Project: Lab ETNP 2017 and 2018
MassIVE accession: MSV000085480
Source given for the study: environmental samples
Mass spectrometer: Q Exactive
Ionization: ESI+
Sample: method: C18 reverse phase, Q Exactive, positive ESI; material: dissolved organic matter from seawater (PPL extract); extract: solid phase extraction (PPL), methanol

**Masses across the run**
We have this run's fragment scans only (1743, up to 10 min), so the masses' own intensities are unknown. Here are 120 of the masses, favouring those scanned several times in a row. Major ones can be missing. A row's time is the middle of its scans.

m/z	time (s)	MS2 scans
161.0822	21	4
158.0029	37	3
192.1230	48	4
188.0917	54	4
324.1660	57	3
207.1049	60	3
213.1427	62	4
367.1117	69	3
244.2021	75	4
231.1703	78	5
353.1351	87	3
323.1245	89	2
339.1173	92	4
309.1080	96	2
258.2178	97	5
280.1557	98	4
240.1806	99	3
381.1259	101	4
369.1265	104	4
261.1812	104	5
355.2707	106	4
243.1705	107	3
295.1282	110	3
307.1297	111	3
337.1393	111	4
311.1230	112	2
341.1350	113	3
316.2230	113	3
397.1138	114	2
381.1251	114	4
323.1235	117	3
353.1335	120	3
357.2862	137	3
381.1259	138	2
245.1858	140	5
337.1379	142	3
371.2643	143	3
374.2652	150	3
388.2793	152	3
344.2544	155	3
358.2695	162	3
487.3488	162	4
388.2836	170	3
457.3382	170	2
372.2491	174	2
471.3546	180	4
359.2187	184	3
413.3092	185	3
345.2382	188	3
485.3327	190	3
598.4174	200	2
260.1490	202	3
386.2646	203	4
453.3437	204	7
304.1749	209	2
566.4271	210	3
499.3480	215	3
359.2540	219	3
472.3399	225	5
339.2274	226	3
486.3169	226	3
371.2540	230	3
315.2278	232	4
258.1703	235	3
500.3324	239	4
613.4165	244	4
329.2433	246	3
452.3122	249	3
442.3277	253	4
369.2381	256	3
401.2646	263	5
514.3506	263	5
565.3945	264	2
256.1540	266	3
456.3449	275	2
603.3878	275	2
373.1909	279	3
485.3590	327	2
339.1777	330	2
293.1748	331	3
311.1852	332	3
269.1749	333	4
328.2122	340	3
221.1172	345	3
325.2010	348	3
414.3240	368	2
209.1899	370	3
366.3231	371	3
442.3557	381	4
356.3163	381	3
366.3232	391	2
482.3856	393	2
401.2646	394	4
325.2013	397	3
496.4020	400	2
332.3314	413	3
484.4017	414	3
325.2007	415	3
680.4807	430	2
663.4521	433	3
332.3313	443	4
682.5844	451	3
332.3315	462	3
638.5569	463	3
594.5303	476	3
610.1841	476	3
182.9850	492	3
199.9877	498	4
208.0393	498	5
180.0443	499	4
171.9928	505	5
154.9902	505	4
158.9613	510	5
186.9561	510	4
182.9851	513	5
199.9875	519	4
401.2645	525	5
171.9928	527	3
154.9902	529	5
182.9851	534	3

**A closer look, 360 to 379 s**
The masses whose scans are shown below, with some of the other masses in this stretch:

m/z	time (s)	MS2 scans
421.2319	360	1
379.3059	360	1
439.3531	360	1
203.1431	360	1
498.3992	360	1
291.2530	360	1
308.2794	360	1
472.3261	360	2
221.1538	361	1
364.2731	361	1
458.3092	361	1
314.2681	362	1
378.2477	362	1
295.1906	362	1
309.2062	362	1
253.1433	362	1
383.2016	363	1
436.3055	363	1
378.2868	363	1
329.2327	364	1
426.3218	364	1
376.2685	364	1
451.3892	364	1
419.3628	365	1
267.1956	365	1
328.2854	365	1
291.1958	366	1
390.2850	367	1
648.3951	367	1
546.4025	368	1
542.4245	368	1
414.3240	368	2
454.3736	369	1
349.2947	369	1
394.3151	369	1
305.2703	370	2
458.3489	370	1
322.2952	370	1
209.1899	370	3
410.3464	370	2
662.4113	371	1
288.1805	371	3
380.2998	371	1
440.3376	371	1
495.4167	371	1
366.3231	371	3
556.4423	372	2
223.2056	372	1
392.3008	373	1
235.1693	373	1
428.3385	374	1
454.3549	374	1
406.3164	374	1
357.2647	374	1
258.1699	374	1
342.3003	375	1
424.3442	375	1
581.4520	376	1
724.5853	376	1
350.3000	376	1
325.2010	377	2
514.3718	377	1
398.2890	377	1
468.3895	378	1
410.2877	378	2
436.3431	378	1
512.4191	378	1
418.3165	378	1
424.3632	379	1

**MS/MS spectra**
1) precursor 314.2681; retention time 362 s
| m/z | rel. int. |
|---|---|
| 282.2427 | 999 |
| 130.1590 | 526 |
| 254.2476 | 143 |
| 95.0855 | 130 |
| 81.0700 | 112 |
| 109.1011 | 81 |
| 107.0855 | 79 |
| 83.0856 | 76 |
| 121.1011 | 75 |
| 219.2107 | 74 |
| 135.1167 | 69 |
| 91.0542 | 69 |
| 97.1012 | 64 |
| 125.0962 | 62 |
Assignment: Ion C18H36NO3+, likely [M+H]+ of C18H35NO3; structure open.
Annotated peaks: m/z 81.0700 C6H9+ | m/z 83.0856 C6H11+ | m/z 91.0542 C7H7+ | m/z 95.0855 C7H11+ | m/z 97.1012 C7H13+ | m/z 107.0855 C8H11+ | m/z 109.1011 C8H13+ | m/z 121.1011 C9H13+ | m/z 125.0962 C8H13O+ | m/z 130.1590 C8H20N+ | m/z 135.1167 C10H15+ | m/z 219.2107 C16H27+ | m/z 254.2476 C16H32NO+ (C2H4O2 lost) | m/z 282.2427 C17H32NO2+ (CH4O lost)

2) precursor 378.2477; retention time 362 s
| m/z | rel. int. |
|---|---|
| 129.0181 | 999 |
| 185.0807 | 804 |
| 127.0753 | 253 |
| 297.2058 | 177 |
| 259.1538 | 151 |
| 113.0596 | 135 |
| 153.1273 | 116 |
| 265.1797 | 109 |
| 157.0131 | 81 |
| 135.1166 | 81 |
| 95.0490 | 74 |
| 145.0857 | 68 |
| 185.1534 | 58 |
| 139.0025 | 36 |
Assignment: Tentatively Tributyl citrate, CCCCOC(=O)CC(O)(CC(=O)OCCCC)C(=O)OCCCC (C18H32O7, [M+NH4]+).
Ranked candidates for C18H32O7 [M+NH4]+: Tributyl citrate, CCCCOC(=O)CC(O)(CC(=O)OCCCC)C(=O)OCCCC (0.58) | tris(2-methylpropyl) 2-hydroxypropane-1,2,3-tricarboxylate, CC(C)COC(=O)CC(O)(CC(=O)OCC(C)C)C(=O)OCC(C)C (0.10) | CCCCOC(=O)CC(O)(CC(=O)OCC(C)C)C(=O)OCC(C)C (0.04) | other (0.28)
Annotated peaks: m/z 95.0490 C6H7O+ | m/z 113.0596 C6H9O2+ | m/z 127.0753 C7H11O2+ | m/z 129.0181 C5H5O4+ | m/z 135.1166 C10H15+ | m/z 145.0857 C7H13O3+ | m/z 153.1273 C10H17O+ | m/z 157.0131 C6H5O5+ | m/z 185.0807 C9H13O4+ | m/z 185.1534 C11H21O2+ | m/z 259.1538 C13H23O5+ | m/z 265.1797 C16H25O3+ | m/z 297.2058 C17H29O4+

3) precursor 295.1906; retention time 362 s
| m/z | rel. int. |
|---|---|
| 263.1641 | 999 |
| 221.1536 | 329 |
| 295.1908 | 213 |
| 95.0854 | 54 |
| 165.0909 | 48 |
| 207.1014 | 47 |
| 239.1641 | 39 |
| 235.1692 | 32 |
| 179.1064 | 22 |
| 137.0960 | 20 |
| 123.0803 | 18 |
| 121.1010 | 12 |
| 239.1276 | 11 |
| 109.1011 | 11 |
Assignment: Ion C17H27O4+, likely [M+H]+ of C17H26O4; structure open.
Annotated peaks: m/z 95.0854 C7H11+ | m/z 165.0909 C10H13O2+ | m/z 207.1014 C12H15O3+ (C5H12O lost) | m/z 221.1536 C14H21O2+ (C3H6O2 lost) | m/z 263.1641 C16H23O3+ (CH4O lost) | m/z 295.1908 C17H27O4+ (precursor)

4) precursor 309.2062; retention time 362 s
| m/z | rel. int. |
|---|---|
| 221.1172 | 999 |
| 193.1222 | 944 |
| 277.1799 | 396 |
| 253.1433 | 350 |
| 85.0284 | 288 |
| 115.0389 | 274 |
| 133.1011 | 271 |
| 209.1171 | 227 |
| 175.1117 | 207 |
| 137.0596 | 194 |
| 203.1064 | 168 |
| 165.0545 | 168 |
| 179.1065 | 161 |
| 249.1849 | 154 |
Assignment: Composition C18H29O4+; not identified further.
Annotated peaks: m/z 85.0284 C4H5O2+ | m/z 115.0389 C5H7O3+ | m/z 133.1011 C10H13+ | m/z 137.0596 C8H9O2+ | m/z 165.0545 C9H9O3+ | m/z 175.1117 C12H15O+ | m/z 179.1065 C11H15O2+ | m/z 193.1222 C12H17O2+ | m/z 209.1171 C12H17O3+ | m/z 221.1172 C13H17O3+ (C5H12O lost) | m/z 249.1849 C16H25O2+ (C2H4O2 lost) | m/z 253.1433 C14H21O4+ (C4H8 lost) | m/z 277.1799 C17H25O3+ (CH4O lost)

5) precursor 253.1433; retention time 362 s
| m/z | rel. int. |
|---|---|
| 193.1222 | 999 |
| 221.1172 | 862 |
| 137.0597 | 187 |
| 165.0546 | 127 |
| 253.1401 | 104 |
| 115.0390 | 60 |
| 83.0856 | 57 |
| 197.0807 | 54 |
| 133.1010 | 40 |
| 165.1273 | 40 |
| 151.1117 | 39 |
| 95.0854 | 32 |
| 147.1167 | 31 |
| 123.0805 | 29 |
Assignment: Ion C14H21O4+, likely [M+H]+ of C14H20O4; structure open.
Ranked candidates for C14H20O4 [M+H]+: COC(=O)CCC(=O)C1=C(C)C(=O)CCC1(C)C (in silico) (0.09) | COC(=O)C1(C)CC2C(=O)CC1(C)C(=O)C2(C)C (0.07) | other (0.84)
Annotated peaks: m/z 83.0856 C6H11+ | m/z 115.0390 C5H7O3+ | m/z 133.1010 C10H13+ | m/z 137.0597 C8H9O2+ | m/z 165.0546 C9H9O3+ (C5H12O lost) | m/z 193.1222 C12H17O2+ (C2H4O2 lost) | m/z 197.0807 C10H13O4+ (C4H8 lost) | m/z 221.1172 C13H17O3+ (CH4O lost)

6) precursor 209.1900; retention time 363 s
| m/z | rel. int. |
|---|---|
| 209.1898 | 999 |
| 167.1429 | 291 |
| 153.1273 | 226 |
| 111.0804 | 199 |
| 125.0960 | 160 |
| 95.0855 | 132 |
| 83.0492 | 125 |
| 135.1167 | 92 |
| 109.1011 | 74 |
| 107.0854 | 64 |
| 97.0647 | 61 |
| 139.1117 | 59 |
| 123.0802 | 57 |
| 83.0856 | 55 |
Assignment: Composition C14H25O+; not identified further.
Annotated peaks: m/z 83.0492 C5H7O+ | m/z 83.0856 C6H11+ | m/z 95.0855 C7H11+ | m/z 97.0647 C6H9O+ | m/z 107.0854 C8H11+ | m/z 109.1011 C8H13+ | m/z 111.0804 C7H11O+ (C7H14 lost) | m/z 123.0802 C8H11O+ (C6H14 lost) | m/z 125.0960 C8H13O+ (C6H12 lost) | m/z 135.1167 C10H15+ (C4H10O lost) | m/z 139.1117 C9H15O+ (C5H10 lost) | m/z 153.1273 C10H17O+ (C4H8 lost) | m/z 167.1429 C11H19O+ (C3H6 lost) | m/z 209.1898 C14H25O+ (precursor)

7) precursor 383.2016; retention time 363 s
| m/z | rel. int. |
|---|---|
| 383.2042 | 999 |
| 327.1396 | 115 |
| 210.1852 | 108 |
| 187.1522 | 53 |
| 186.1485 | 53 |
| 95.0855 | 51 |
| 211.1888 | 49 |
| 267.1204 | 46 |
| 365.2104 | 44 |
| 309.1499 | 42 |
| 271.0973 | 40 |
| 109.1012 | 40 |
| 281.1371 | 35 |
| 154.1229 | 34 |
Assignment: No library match. Formula: undetermined. Precursor loses C4H8 to 327.1396. Small ions: 154.1229 C9H16NO+, 109.1012 C8H13+, 95.0855 C7H11+.

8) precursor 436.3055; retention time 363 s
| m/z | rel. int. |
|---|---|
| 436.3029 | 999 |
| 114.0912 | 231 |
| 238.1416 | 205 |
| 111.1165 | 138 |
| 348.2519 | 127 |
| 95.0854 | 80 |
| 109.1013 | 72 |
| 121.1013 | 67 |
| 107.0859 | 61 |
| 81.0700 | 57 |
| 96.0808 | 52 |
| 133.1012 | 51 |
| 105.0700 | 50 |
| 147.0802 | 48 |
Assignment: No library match. Formula: undetermined. Small ions: 133.1012 C10H13+, 121.1013 C9H13+, 111.1165 C8H15+, 109.1013 C8H13+, 107.0859 C8H11+, 105.0700 C8H9+, 96.0808 C6H10N+, 95.0854 C7H11+, 81.0700 C6H9+.

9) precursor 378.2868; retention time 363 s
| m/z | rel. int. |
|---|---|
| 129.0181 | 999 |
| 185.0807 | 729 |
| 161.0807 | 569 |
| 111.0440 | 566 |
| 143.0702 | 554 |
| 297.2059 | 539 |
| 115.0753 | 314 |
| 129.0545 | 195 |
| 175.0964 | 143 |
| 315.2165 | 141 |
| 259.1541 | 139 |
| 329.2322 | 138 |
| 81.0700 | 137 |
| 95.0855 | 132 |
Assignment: Ion C19H40NO6+, likely [M+NH4]+ of C19H36O6; structure open.
Annotated peaks: m/z 81.0700 C6H9+ | m/z 95.0855 C7H11+ | m/z 111.0440 C6H7O2+ | m/z 115.0753 C6H11O2+ | m/z 129.0181 C5H5O4+ | m/z 129.0545 C6H9O3+ | m/z 143.0702 C7H11O3+ | m/z 161.0807 C7H13O4+ | m/z 175.0964 C8H15O4+ | m/z 185.0807 C9H13O4+ | m/z 297.2059 C17H29O4+ | m/z 315.2165 C17H31O5+ | m/z 329.2322 C18H33O5+

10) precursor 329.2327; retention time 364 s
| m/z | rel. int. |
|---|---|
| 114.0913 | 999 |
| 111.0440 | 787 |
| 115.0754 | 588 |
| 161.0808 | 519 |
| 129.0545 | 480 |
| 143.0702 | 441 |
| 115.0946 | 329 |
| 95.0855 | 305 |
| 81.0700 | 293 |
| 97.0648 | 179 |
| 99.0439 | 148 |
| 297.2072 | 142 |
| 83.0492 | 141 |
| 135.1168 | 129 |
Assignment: Ion C18H33O5+, likely [M+H]+ of C18H32O5; structure open.
Annotated peaks: m/z 81.0700 C6H9+ | m/z 83.0492 C5H7O+ | m/z 95.0855 C7H11+ | m/z 97.0648 C6H9O+ | m/z 99.0439 C5H7O2+ | m/z 111.0440 C6H7O2+ | m/z 115.0754 C6H11O2+ | m/z 129.0545 C6H9O3+ | m/z 135.1168 C10H15+ | m/z 143.0702 C7H11O3+ | m/z 161.0808 C7H13O4+ | m/z 297.2072 C17H29O4+ (CH4O lost)

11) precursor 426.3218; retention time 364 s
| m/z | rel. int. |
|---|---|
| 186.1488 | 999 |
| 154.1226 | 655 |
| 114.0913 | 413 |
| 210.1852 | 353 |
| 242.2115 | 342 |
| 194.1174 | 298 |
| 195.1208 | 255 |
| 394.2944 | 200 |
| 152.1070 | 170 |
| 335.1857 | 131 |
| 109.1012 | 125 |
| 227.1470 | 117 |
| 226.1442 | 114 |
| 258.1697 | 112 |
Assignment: Best ion formula, uncertain: C24H44NO5+.
Annotated peaks: m/z 109.1012 C8H13+ | m/z 114.0913 C6H12NO+ | m/z 152.1070 C9H14NO+ | m/z 154.1226 C9H16NO+ | m/z 186.1488 C10H20NO2+ | m/z 194.1174 C11H16NO2+ | m/z 210.1852 C13H24NO+ | m/z 226.1442 C12H20NO3+ | m/z 242.2115 C14H28NO2+ | m/z 258.1697 C13H24NO4+ | m/z 394.2944 C23H40NO4+ (CH4O lost)

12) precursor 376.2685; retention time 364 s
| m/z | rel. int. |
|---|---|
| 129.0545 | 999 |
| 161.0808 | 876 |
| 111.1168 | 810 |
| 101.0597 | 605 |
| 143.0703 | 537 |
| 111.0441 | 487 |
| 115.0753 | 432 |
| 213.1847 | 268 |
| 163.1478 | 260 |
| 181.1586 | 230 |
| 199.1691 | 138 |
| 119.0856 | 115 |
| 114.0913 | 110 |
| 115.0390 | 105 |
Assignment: Ion C19H38NO6+, likely [M+NH4]+ of C19H34O6; structure open.
Annotated peaks: m/z 101.0597 C5H9O2+ | m/z 111.0441 C6H7O2+ | m/z 111.1168 C8H15+ | m/z 115.0390 C5H7O3+ | m/z 115.0753 C6H11O2+ | m/z 119.0856 C9H11+ | m/z 129.0545 C6H9O3+ | m/z 143.0703 C7H11O3+ | m/z 161.0808 C7H13O4+ | m/z 163.1478 C12H19+ | m/z 181.1586 C12H21O+ | m/z 199.1691 C12H23O2+ | m/z 213.1847 C13H25O2+

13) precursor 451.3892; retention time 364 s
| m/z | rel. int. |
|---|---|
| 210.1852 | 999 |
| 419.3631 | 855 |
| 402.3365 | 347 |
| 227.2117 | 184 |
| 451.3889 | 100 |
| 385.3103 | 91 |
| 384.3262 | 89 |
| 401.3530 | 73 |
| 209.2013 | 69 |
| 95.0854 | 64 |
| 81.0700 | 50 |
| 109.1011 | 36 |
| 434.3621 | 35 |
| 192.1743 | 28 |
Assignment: Composition C27H51N2O3+; not identified further.
Annotated peaks: m/z 81.0700 C6H9+ | m/z 95.0854 C7H11+ | m/z 209.2013 C13H25N2+ | m/z 210.1852 C13H24NO+ | m/z 227.2117 C13H27N2O+ | m/z 384.3262 C26H42NO+ | m/z 401.3530 C26H45N2O+ | m/z 402.3365 C26H44NO2+ | m/z 419.3631 C26H47N2O2+ (CH4O lost) | m/z 451.3889 C27H51N2O3+ (precursor)

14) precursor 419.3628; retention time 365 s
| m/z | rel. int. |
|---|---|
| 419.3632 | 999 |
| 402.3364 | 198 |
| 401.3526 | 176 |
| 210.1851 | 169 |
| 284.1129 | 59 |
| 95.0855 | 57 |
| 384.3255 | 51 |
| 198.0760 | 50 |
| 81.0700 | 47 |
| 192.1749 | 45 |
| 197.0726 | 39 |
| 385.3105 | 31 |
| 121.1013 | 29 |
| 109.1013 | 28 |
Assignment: Composition C26H47N2O2+; not identified further.
Annotated peaks: m/z 81.0700 C6H9+ | m/z 95.0855 C7H11+ | m/z 109.1013 C8H13+ | m/z 121.1013 C9H13+ | m/z 192.1749 C13H22N+ | m/z 210.1851 C13H24NO+ | m/z 384.3255 C26H42NO+ (H2O + NH3 lost) | m/z 401.3526 C26H45N2O+ (H2O lost) | m/z 402.3364 C26H44NO2+ (NH3 lost) | m/z 419.3632 C26H47N2O2+ (precursor)

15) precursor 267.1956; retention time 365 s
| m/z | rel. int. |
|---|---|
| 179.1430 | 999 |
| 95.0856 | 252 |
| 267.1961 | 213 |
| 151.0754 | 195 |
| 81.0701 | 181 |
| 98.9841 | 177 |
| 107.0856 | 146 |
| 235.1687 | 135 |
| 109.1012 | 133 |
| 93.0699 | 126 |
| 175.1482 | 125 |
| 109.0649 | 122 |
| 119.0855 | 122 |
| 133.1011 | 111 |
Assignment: Composition C16H27O3+; not identified further.
Annotated peaks: m/z 81.0701 C6H9+ | m/z 93.0699 C7H9+ | m/z 95.0856 C7H11+ | m/z 107.0856 C8H11+ | m/z 109.0649 C7H9O+ | m/z 109.1012 C8H13+ | m/z 119.0855 C9H11+ | m/z 133.1011 C10H13+ | m/z 151.0754 C9H11O2+ | m/z 175.1482 C13H19+ (C3H8O3 lost) | m/z 179.1430 C12H19O+ (C4H8O2 lost) | m/z 235.1687 C15H23O2+ (CH4O lost) | m/z 267.1961 C16H27O3+ (precursor)

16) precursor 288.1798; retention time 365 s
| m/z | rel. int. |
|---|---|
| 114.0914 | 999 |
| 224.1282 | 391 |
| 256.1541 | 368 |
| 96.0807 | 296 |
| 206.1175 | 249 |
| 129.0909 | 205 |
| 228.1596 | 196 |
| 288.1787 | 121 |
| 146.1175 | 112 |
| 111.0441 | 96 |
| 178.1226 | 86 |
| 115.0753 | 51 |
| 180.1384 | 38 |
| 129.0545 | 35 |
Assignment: Ion C14H26NO5+, likely [M+H]+ of C14H25NO5; structure open. Class: Fatty Acyls.
Ranked candidates for C14H25NO5 [M+H]+: COC(=O)CCCCCNC(=O)CCCCCC(=O)O (in silico) (0.10) | COC(=O)CCCCCNC(=O)CCCCC(=O)OC (in silico) (0.05) | other (0.85)
Annotated peaks: m/z 96.0807 C6H10N+ | m/z 111.0441 C6H7O2+ | m/z 114.0914 C6H12NO+ | m/z 115.0753 C6H11O2+ | m/z 129.0909 C7H13O2+ | m/z 146.1175 C7H16NO2+ | m/z 178.1226 C11H16NO+ | m/z 206.1175 C12H16NO2+ | m/z 224.1282 C12H18NO3+ | m/z 228.1596 C12H22NO3+ (C2H4O2 lost) | m/z 256.1541 C13H22NO4+ (CH4O lost) | m/z 288.1787 C14H26NO5+ (precursor)

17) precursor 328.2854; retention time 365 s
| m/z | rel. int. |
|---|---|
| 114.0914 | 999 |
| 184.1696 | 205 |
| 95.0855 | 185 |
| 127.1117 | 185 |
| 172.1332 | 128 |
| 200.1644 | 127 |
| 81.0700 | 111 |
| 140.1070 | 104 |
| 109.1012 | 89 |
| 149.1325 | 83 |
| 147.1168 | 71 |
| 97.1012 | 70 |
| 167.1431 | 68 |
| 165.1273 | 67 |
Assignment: Composition C19H38NO3+; not identified further.
Annotated peaks: m/z 81.0700 C6H9+ | m/z 95.0855 C7H11+ | m/z 97.1012 C7H13+ | m/z 109.1012 C8H13+ | m/z 127.1117 C8H15O+ | m/z 147.1168 C11H15+ | m/z 149.1325 C11H17+ | m/z 165.1273 C11H17O+ | m/z 167.1431 C11H19O+ | m/z 172.1332 C9H18NO2+ | m/z 184.1696 C11H22NO+ | m/z 200.1644 C11H22NO2+

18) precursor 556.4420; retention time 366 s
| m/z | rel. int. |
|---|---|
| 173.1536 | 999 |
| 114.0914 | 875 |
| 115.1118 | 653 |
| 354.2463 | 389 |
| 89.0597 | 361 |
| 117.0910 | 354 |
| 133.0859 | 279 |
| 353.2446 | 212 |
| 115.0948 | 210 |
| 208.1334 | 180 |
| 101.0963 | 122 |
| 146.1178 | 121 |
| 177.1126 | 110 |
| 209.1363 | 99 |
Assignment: Best ion formula, uncertain: C28H62NO9+.
Annotated peaks: m/z 89.0597 C4H9O2+ | m/z 101.0963 C6H13O+ | m/z 115.1118 C7H15O+ | m/z 117.0910 C6H13O2+ | m/z 133.0859 C6H13O3+ | m/z 173.1536 C10H21O2+ | m/z 177.1126 C8H17O4+ | m/z 208.1334 C12H18NO2+

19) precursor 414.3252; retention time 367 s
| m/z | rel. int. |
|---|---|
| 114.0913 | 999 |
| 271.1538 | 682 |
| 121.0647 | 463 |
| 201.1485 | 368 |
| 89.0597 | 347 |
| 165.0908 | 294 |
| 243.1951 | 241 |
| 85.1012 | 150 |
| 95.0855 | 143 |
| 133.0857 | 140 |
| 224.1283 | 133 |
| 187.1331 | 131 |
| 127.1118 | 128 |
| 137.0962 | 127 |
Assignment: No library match. Formula: undetermined. Small ions: 137.0962 C9H13O+, 127.1118 C8H15O+, 121.0647 C8H9O+, 114.0913 C6H12NO+, 95.0855 C7H11+, 89.0597 C4H9O2+, 85.1012 C6H13+. Possible markers: 89.0597 (polyethylene glycol unit).

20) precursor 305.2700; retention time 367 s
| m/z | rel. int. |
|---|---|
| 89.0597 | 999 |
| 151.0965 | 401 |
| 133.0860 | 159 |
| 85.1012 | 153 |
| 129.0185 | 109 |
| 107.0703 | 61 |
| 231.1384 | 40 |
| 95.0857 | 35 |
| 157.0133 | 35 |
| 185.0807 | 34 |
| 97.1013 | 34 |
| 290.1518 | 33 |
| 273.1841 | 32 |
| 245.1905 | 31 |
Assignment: Tentatively 2-[2-(2-undecoxyethoxy)ethoxy]ethanol, CCCCCCCCCCCOCCOCCOCCO or a related isomer (C17H36O4, [M+H]+).
Annotated peaks: m/z 85.1012 C6H13+ | m/z 107.0703 C4H11O3+ | m/z 151.0965 C6H15O4+

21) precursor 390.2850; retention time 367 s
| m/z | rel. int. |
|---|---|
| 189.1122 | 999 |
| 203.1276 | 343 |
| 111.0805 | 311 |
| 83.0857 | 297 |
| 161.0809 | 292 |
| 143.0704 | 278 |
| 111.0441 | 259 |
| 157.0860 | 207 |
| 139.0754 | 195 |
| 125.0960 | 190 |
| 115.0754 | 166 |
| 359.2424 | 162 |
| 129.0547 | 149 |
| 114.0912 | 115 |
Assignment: Ion C20H40NO6+, likely [M+NH4]+ of C20H36O6; structure open.
Annotated peaks: m/z 83.0857 C6H11+ | m/z 111.0441 C6H7O2+ | m/z 111.0805 C7H11O+ | m/z 115.0754 C6H11O2+ | m/z 125.0960 C8H13O+ | m/z 129.0547 C6H9O3+ | m/z 139.0754 C8H11O2+ | m/z 143.0704 C7H11O3+ | m/z 157.0860 C8H13O3+ | m/z 161.0809 C7H13O4+ | m/z 189.1122 C9H17O4+ | m/z 203.1276 C10H19O4+ | m/z 359.2424 C19H35O6+ (CH5N lost)

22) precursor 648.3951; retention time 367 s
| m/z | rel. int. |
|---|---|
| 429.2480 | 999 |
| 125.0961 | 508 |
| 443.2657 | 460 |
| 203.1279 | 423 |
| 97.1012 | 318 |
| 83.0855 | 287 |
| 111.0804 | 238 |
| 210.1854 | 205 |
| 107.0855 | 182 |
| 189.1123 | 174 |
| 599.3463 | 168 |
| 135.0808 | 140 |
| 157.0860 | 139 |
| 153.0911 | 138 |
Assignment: Composition C32H58NO12+; not identified further.
Annotated peaks: m/z 83.0855 C6H11+ | m/z 97.1012 C7H13+ | m/z 107.0855 C8H11+ | m/z 111.0804 C7H11O+ | m/z 125.0961 C8H13O+ | m/z 135.0808 C9H11O+ | m/z 153.0911 C9H13O2+ | m/z 157.0860 C8H13O3+ | m/z 189.1123 C9H17O4+ | m/z 203.1279 C10H19O4+ | m/z 210.1854 C13H24NO+ | m/z 429.2480 C22H37O8+ | m/z 443.2657 C23H39O8+

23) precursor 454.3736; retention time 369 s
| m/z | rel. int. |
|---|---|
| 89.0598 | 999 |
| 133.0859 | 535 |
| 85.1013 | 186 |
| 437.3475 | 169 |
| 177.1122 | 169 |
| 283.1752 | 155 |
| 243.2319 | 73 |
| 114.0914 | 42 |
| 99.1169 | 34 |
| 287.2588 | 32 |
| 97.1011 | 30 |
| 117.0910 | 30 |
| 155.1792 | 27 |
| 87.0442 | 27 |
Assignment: Tentatively CCCCCCCCCCCOCCOCCOCCOCCOCCOCCO or a related isomer (C23H48O7, [M+NH4]+).
Annotated peaks: m/z 85.1013 C6H13+ | m/z 89.0598 C4H9O2+ | m/z 133.0859 C6H13O3+ | m/z 177.1122 C8H17O4+ | m/z 243.2319 C15H31O2+ | m/z 283.1752 C12H27O7+ | m/z 437.3475 C23H49O7+ (NH3 lost)

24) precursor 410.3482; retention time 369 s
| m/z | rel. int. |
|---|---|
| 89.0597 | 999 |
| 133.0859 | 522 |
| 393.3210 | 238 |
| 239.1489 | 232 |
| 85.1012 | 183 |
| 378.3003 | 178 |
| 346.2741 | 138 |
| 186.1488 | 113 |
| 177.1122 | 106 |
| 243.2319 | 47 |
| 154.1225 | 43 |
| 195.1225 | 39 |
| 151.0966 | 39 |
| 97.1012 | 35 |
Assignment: Tentatively 2-[2-[2-[2-(2-undecoxyethoxy)ethoxy]ethoxy]ethoxy]ethanol, CCCCCCCCCCCOCCOCCOCCOCCOCCO or a related isomer (C21H44O6, [M+NH4]+). Class: Organooxygen compounds.
Annotated peaks: m/z 85.1012 C6H13+ | m/z 154.1225 C9H16NO+ | m/z 186.1488 C10H20NO2+ | m/z 239.1489 C10H23O6+ | m/z 393.3210 C21H45O6+ (NH3 lost)

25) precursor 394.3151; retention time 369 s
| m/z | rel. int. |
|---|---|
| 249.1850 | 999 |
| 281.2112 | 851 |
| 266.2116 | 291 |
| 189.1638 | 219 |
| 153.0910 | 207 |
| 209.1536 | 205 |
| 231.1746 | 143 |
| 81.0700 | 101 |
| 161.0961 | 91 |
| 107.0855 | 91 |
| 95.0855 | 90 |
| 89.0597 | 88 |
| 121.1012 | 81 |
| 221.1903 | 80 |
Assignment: Best ion formula, uncertain: C20H44NO6+. This scan alone may not settle the call.
Annotated peaks: m/z 81.0700 C6H9+ | m/z 89.0597 C4H9O2+ | m/z 95.0855 C7H11+ | m/z 107.0855 C8H11+ | m/z 121.1012 C9H13+ | m/z 153.0910 C9H13O2+ | m/z 161.0961 C11H13O+ | m/z 189.1638 C14H21+ | m/z 209.1536 C13H21O2+ | m/z 281.2112 C17H29O3+

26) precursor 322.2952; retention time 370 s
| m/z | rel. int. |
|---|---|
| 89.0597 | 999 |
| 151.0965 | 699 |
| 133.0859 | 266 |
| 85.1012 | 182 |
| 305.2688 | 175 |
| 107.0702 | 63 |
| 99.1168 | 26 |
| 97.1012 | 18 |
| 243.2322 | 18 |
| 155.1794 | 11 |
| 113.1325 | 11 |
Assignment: Tentatively 2-[2-(2-undecoxyethoxy)ethoxy]ethanol, CCCCCCCCCCCOCCOCCOCCO or a related isomer (C17H36O4, [M+NH4]+).
Annotated peaks: m/z 85.1012 C6H13+ | m/z 107.0702 C4H11O3+ | m/z 151.0965 C6H15O4+ | m/z 305.2688 C17H37O4+ (NH3 lost)

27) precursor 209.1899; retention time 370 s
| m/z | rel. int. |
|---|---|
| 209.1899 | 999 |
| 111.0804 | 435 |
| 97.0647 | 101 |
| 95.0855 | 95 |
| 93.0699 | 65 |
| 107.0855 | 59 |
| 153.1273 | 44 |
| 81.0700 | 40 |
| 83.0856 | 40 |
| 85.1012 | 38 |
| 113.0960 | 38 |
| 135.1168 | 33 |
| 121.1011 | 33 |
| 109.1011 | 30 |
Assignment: Composition C14H25O+; not identified further.
Annotated peaks: m/z 81.0700 C6H9+ | m/z 83.0856 C6H11+ | m/z 85.1012 C6H13+ | m/z 93.0699 C7H9+ | m/z 95.0855 C7H11+ | m/z 97.0647 C6H9O+ | m/z 107.0855 C8H11+ | m/z 109.1011 C8H13+ | m/z 111.0804 C7H11O+ (C7H14 lost) | m/z 113.0960 C7H13O+ (C7H12 lost) | m/z 121.1011 C9H13+ (C5H12O lost) | m/z 135.1168 C10H15+ (C4H10O lost) | m/z 153.1273 C10H17O+ (C4H8 lost) | m/z 209.1899 C14H25O+ (precursor)

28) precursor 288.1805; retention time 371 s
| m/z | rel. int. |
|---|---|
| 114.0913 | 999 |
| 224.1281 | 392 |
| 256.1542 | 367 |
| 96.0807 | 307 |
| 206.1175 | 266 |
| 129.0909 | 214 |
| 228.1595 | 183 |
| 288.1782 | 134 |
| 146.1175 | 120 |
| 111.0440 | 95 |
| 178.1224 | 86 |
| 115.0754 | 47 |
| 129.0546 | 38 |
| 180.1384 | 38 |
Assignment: Ion C14H26NO5+, likely [M+H]+ of C14H25NO5; structure open.
Ranked candidates for C14H25NO5 [M+H]+: COC(=O)CCCCCNC(=O)CCCCCC(=O)O (in silico) (0.10) | COC(=O)CCCCCNC(=O)CCCCC(=O)OC (in silico) (0.05) | other (0.85)
Annotated peaks: m/z 96.0807 C6H10N+ | m/z 111.0440 C6H7O2+ | m/z 114.0913 C6H12NO+ | m/z 115.0754 C6H11O2+ | m/z 129.0909 C7H13O2+ | m/z 146.1175 C7H16NO2+ | m/z 178.1224 C11H16NO+ | m/z 206.1175 C12H16NO2+ | m/z 224.1281 C12H18NO3+ | m/z 228.1595 C12H22NO3+ (C2H4O2 lost) | m/z 256.1542 C13H22NO4+ (CH4O lost) | m/z 288.1782 C14H26NO5+ (precursor)

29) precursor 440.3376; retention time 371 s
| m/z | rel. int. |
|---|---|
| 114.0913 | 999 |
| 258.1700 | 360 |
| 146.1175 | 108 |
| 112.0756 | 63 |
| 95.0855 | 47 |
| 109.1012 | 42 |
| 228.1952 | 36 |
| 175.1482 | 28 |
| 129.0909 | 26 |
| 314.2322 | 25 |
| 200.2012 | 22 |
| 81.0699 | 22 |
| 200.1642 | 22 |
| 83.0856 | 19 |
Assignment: Best ion formula, uncertain: C25H46NO5+.
Annotated peaks: m/z 95.0855 C7H11+ | m/z 109.1012 C8H13+ | m/z 112.0756 C6H10NO+ | m/z 114.0913 C6H12NO+ | m/z 146.1175 C7H16NO2+ | m/z 258.1700 C13H24NO4+

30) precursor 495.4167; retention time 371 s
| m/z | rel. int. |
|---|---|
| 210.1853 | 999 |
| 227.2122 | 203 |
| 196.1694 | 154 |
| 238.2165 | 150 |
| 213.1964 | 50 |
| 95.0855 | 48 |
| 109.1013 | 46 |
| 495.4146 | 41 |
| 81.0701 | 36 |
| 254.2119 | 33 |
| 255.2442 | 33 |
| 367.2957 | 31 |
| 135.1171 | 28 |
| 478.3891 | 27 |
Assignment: Composition C29H55N2O4+; not identified further.
Annotated peaks: m/z 95.0855 C7H11+ | m/z 109.1013 C8H13+ | m/z 196.1694 C12H22NO+ | m/z 210.1853 C13H24NO+ | m/z 213.1964 C12H25N2O+ | m/z 227.2122 C13H27N2O+ | m/z 238.2165 C15H28NO+ | m/z 495.4146 C29H55N2O4+ (precursor)

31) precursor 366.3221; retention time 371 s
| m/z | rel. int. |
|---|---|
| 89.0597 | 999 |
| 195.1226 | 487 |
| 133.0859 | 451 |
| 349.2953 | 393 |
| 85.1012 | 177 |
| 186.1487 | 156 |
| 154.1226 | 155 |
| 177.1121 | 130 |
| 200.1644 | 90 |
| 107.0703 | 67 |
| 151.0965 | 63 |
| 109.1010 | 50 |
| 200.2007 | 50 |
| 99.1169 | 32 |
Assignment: Tentatively 2-[2-[2-(2-undecoxyethoxy)ethoxy]ethoxy]ethanol, CCCCCCCCCCCOCCOCCOCCOCCO or a related isomer (C19H40O5, [M+NH4]+).
Ranked candidates for C19H40O5 [M+NH4]+: 2-[2-[2-(2-undecoxyethoxy)ethoxy]ethoxy]ethanol, CCCCCCCCCCCOCCOCCOCCOCCO (0.27) | other (0.73)
Annotated peaks: m/z 85.1012 C6H13+ | m/z 107.0703 C4H11O3+ | m/z 109.1010 C8H13+ | m/z 151.0965 C6H15O4+ | m/z 154.1226 C9H16NO+ | m/z 186.1487 C10H20NO2+ | m/z 195.1226 C8H19O5+ | m/z 200.1644 C11H22NO2+ | m/z 200.2007 C12H26NO+ | m/z 349.2953 C19H41O5+ (NH3 lost)

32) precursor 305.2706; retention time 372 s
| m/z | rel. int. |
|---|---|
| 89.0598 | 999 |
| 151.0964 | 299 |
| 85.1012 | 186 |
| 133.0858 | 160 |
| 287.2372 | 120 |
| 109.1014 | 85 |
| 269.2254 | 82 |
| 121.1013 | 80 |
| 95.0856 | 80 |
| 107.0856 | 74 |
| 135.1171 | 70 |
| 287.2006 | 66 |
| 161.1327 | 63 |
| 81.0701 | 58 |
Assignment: Tentatively 2-[2-(2-undecoxyethoxy)ethoxy]ethanol, CCCCCCCCCCCOCCOCCOCCO or a related isomer (C17H36O4, [M+H]+). Class: Organooxygen compounds.
Annotated peaks: m/z 81.0701 C6H9+ | m/z 85.1012 C6H13+ | m/z 95.0856 C7H11+ | m/z 107.0856 C8H11+ | m/z 109.1014 C8H13+ | m/z 121.1013 C9H13+ | m/z 135.1171 C10H15+ | m/z 151.0964 C6H15O4+ | m/z 161.1327 C12H17+

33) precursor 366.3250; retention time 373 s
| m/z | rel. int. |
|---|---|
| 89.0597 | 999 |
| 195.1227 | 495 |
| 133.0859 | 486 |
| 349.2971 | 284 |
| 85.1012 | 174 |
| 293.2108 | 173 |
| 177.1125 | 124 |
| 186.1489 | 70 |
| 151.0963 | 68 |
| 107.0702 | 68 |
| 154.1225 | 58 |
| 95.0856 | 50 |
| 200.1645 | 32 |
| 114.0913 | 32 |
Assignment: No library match. Formula: undetermined. Small ions: 133.0859 C6H13O3+, 107.0702 C4H11O3+, 89.0597 C4H9O2+, 85.1012 C6H13+. Possible markers: 133.0859 (polyethylene glycol unit), 89.0597 (polyethylene glycol unit).

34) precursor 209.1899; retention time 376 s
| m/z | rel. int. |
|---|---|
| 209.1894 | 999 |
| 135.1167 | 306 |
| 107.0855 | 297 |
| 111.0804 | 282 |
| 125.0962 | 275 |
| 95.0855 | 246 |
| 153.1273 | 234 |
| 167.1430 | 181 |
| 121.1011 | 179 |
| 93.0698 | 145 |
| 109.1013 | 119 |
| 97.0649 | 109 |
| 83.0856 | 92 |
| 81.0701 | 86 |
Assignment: Composition C14H25O+; not identified further.
Annotated peaks: m/z 81.0701 C6H9+ | m/z 83.0856 C6H11+ | m/z 93.0698 C7H9+ | m/z 95.0855 C7H11+ | m/z 97.0649 C6H9O+ | m/z 107.0855 C8H11+ | m/z 109.1013 C8H13+ | m/z 111.0804 C7H11O+ (C7H14 lost) | m/z 121.1011 C9H13+ (C5H12O lost) | m/z 125.0962 C8H13O+ (C6H12 lost) | m/z 135.1167 C10H15+ (C4H10O lost) | m/z 153.1273 C10H17O+ (C4H8 lost) | m/z 167.1430 C11H19O+ (C3H6 lost) | m/z 209.1894 C14H25O+ (precursor)

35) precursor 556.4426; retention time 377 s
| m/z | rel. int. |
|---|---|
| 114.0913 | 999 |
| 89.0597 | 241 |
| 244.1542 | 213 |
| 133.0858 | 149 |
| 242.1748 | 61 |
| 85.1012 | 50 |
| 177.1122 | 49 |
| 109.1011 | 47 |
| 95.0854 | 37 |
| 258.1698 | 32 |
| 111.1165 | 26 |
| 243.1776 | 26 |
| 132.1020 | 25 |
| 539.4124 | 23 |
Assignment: Best ion formula, uncertain: C28H62NO9+.
Annotated peaks: m/z 85.1012 C6H13+ | m/z 89.0597 C4H9O2+ | m/z 109.1011 C8H13+ | m/z 133.0858 C6H13O3+ | m/z 177.1122 C8H17O4+ | m/z 242.1748 C13H24NO3+ | m/z 244.1542 C12H22NO4+

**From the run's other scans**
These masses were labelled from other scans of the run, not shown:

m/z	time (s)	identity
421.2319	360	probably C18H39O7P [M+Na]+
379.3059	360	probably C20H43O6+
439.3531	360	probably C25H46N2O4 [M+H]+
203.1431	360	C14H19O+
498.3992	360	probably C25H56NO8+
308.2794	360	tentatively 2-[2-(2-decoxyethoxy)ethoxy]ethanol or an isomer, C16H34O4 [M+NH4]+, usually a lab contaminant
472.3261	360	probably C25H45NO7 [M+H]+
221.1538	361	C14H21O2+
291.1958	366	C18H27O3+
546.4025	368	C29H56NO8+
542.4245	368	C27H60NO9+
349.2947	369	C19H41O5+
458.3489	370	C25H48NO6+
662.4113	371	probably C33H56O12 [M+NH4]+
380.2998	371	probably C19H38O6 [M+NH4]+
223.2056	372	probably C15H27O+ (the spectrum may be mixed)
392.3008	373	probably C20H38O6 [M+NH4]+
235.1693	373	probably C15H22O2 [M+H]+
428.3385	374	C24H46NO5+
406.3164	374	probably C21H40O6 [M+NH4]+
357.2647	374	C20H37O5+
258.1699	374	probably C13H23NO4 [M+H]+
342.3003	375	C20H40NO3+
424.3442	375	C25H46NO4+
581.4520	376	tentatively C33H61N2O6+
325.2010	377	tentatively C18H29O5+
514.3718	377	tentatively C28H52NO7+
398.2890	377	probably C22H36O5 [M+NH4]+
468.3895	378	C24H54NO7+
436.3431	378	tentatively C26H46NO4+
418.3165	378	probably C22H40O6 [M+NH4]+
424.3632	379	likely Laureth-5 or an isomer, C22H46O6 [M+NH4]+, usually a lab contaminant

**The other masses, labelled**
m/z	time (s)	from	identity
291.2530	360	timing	probably [M+H]+ of the molecule that gives 308.2794 (tentatively 2-[2-(2-decoxyethoxy)ethoxy]ethanol or an isomer), usually a lab contaminant
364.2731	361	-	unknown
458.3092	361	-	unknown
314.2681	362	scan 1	probably C18H35NO3 [M+H]+
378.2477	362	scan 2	tentatively Tributyl citrate, C18H32O7 [M+NH4]+, usually a lab contaminant
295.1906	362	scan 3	probably C17H26O4 [M+H]+
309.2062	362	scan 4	C18H29O4+
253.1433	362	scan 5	probably C14H20O4 [M+H]+
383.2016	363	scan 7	unknown
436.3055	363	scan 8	unknown
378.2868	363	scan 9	probably C19H36O6 [M+NH4]+
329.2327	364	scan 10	probably C18H32O5 [M+H]+
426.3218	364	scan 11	tentatively C24H44NO5+
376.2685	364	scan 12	probably C19H34O6 [M+NH4]+
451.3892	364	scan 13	C27H51N2O3+
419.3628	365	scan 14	C26H47N2O2+
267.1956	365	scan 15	C16H27O3+
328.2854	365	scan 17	C19H38NO3+
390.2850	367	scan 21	probably C20H36O6 [M+NH4]+
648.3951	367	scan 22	C32H58NO12+
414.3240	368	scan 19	unknown
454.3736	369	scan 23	tentatively CCCCCCCCCCCOCCOCCOCCOCCOCCOCCO or an isomer, C23H48O7 [M+NH4]+, usually a lab contaminant
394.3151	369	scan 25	tentatively C20H44NO6+
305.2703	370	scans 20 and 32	tentatively 2-[2-(2-undecoxyethoxy)ethoxy]ethanol or an isomer, C17H36O4 [M+H]+, usually a lab contaminant
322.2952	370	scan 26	tentatively 2-[2-(2-undecoxyethoxy)ethoxy]ethanol or an isomer, C17H36O4 [M+NH4]+, usually a lab contaminant
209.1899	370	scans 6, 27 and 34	C14H25O+
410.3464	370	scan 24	tentatively 2-[2-[2-[2-(2-undecoxyethoxy)ethoxy]ethoxy]ethoxy]ethanol or an isomer, C21H44O6 [M+NH4]+, usually a lab contaminant
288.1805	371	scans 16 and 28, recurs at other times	probably C14H25NO5 [M+H]+ (perhaps background, or a peak's tail)
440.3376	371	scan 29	tentatively C25H46NO5+
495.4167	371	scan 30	C29H55N2O4+
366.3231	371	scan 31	tentatively 2-[2-[2-(2-undecoxyethoxy)ethoxy]ethoxy]ethanol or an isomer, C19H40O5 [M+NH4]+, usually a lab contaminant
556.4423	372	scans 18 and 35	tentatively C28H62NO9+
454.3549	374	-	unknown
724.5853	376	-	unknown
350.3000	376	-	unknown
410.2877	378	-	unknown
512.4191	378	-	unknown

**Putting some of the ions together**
- At 360 s, 2 masses probably come from one molecule, tentatively 2-[2-(2-decoxyethoxy)ethoxy]ethanol or an isomer (C16H34O4), usually a lab contaminant: 308.2794 [M+NH4]+ and 291.2530 [M+H]+.